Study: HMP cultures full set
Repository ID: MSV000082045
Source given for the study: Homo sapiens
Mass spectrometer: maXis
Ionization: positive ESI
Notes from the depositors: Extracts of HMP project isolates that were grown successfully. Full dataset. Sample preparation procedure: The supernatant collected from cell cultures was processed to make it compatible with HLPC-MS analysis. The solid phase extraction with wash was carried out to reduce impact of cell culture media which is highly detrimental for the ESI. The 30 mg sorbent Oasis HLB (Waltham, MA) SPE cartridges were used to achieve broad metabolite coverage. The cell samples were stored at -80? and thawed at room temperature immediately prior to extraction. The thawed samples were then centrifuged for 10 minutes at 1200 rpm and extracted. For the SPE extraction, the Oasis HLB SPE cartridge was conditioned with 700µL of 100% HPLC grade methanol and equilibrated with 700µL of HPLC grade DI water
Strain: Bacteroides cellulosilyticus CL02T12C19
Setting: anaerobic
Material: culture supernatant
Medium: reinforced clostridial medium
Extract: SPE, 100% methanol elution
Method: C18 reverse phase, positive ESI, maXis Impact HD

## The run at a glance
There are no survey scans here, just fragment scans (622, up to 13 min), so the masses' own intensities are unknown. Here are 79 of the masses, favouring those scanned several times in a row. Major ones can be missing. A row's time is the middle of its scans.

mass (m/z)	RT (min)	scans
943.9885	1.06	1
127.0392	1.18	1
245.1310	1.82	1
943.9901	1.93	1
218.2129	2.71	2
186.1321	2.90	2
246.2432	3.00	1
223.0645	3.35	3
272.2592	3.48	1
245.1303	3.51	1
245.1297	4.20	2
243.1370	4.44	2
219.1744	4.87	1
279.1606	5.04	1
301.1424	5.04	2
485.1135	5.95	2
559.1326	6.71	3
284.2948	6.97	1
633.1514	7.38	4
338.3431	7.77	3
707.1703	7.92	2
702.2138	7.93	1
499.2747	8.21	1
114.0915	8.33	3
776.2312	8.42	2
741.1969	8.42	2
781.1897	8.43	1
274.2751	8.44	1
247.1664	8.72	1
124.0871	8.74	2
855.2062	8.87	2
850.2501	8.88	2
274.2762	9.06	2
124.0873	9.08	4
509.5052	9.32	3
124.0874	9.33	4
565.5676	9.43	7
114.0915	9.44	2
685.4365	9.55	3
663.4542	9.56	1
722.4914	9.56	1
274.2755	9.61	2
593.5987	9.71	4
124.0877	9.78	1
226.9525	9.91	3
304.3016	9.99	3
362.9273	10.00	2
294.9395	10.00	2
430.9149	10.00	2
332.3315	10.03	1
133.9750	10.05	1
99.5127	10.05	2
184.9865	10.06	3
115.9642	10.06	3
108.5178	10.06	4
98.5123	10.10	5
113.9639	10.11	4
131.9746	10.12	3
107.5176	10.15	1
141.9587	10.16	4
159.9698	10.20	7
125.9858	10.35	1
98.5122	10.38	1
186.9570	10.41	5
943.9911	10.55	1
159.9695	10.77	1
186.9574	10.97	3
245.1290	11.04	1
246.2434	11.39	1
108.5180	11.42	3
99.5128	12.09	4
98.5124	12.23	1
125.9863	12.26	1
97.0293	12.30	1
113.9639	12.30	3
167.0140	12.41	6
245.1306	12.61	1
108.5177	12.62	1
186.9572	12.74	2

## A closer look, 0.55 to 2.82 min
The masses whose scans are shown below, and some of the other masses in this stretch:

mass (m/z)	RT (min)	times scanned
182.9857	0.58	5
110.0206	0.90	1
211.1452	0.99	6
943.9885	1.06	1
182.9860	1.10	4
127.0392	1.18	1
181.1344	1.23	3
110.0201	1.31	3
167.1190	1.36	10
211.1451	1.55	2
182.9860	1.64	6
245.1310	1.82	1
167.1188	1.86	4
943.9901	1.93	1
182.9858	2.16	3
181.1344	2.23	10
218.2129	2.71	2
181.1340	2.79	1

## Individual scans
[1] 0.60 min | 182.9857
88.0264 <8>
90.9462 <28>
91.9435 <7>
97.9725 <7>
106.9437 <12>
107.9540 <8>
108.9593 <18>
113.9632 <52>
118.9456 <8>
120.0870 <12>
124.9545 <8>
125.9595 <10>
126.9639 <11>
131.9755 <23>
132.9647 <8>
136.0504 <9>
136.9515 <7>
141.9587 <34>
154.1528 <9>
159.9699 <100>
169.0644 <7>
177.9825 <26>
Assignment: Likely inorganic or metal-containing ion.

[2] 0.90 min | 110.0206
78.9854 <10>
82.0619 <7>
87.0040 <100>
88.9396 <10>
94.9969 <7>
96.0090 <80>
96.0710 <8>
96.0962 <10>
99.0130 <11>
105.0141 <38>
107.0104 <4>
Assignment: Likely inorganic or metal-containing ion. A better scan would help confirm this.

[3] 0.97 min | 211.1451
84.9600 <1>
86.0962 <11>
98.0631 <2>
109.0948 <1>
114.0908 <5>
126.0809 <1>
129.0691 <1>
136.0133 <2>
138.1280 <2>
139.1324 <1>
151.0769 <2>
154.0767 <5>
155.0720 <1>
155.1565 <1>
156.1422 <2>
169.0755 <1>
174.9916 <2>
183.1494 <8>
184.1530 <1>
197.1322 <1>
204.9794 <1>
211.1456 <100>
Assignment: Mass differences fit CO to 183.1494.

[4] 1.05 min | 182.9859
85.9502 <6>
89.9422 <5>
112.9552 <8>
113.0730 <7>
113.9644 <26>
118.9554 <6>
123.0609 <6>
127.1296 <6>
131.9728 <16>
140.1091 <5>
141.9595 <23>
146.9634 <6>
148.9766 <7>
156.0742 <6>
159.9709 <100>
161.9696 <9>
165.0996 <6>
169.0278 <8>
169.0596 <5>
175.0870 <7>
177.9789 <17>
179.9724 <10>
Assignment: Likely inorganic or metal-containing ion. A better scan would help confirm this.

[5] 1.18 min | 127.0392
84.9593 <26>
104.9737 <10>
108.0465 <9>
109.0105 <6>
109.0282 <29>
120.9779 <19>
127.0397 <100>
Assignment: Ion formula C6H7O3+; adduct and structure open.

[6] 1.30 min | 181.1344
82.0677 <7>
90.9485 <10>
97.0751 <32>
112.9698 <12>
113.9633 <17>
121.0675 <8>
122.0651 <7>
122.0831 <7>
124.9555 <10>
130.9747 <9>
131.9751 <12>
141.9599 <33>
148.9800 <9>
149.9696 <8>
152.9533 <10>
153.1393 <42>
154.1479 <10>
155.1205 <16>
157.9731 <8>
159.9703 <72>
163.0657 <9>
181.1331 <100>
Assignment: Best ion formula, uncertain: C10H17N2O+. A better scan would help confirm this.

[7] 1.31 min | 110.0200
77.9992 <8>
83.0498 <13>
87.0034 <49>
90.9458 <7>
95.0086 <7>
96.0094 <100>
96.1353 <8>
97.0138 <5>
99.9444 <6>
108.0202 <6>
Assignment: Likely inorganic or metal-containing ion. A better scan would help confirm this.

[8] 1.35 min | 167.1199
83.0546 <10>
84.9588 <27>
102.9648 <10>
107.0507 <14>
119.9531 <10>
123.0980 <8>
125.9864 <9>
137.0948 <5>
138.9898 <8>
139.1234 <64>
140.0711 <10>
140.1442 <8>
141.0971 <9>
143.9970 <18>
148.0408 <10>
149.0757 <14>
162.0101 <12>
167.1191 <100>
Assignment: No confident match or formula.

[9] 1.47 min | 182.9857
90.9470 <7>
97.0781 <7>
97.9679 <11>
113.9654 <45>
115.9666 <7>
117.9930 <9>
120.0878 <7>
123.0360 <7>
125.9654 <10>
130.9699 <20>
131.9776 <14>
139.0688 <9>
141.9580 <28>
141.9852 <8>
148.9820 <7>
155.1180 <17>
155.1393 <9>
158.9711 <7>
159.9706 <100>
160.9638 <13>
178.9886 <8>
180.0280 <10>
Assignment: Likely inorganic or metal-containing ion. A better scan would help confirm this.

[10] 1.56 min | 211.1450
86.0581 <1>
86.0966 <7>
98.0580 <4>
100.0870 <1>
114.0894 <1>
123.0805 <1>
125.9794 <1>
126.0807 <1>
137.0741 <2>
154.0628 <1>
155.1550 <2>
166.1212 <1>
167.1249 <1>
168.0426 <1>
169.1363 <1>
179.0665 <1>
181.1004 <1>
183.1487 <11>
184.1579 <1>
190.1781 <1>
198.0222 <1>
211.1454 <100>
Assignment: Mass differences fit CO to 183.1487.

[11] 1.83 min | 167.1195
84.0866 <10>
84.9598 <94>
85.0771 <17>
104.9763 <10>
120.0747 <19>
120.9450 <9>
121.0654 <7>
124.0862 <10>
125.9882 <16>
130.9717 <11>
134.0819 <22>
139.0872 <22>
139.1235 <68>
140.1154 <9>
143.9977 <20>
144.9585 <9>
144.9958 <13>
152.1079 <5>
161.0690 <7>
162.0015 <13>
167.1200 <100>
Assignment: Mass differences fit CO to 139.1235, C2H4 to 139.0872.

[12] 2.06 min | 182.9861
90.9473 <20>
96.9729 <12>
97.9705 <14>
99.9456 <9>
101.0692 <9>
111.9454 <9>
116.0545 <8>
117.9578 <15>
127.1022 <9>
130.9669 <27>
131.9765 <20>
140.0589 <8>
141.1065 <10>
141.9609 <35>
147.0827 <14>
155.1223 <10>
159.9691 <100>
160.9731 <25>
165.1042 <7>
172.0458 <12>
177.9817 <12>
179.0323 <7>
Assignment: Likely inorganic or metal-containing ion. A better scan would help confirm this.

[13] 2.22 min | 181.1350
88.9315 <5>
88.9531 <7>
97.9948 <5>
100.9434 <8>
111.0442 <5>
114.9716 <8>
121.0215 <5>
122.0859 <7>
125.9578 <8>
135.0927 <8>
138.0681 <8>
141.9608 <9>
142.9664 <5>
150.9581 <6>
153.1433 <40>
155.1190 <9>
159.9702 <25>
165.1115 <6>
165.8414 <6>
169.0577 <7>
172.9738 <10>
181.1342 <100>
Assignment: Best ion formula, uncertain: C10H17N2O+. A better scan would help confirm this.

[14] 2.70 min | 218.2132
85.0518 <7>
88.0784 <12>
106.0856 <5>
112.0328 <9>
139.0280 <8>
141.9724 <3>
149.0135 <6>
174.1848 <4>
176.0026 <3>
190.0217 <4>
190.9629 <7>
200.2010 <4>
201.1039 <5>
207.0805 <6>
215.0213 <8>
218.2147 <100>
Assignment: Mass differences fit H2O to 200.2010.

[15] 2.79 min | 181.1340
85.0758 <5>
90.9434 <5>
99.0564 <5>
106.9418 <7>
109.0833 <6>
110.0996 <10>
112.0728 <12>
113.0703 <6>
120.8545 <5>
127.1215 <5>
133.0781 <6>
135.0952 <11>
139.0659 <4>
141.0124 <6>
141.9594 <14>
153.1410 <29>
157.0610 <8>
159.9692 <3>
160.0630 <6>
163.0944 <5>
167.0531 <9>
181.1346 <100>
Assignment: Ion formula C10H17N2O+; adduct and structure open. A better scan would help confirm this.

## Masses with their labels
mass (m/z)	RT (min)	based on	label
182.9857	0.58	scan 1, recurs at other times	probably an inorganic or metal-containing ion (perhaps background, or a peak's tail)
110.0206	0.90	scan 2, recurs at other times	probably an inorganic or metal-containing ion (perhaps background, or a peak's tail)
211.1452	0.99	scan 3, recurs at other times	not assigned (perhaps background, or a peak's tail)
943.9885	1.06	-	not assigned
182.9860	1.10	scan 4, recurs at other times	probably an inorganic or metal-containing ion (perhaps background, or a peak's tail)
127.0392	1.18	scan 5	probably C6H7O3+
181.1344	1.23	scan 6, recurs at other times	tentatively C10H17N2O+ (perhaps background, or a peak's tail)
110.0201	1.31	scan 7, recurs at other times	probably an inorganic or metal-containing ion (perhaps background, or a peak's tail)
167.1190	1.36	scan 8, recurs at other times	not assigned (perhaps background, or a peak's tail)
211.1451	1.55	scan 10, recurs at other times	not assigned (perhaps background, or a peak's tail)
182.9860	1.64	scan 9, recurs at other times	probably an inorganic or metal-containing ion (perhaps background, or a peak's tail)
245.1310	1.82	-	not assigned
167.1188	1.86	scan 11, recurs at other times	not assigned (perhaps background, or a peak's tail)
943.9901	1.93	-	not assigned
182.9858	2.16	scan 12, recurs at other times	probably an inorganic or metal-containing ion (perhaps background, or a peak's tail)
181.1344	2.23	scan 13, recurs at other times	tentatively C10H17N2O+ (perhaps background, or a peak's tail)
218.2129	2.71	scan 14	not assigned
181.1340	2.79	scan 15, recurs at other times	probably C10H17N2O+ (perhaps background, or a peak's tail)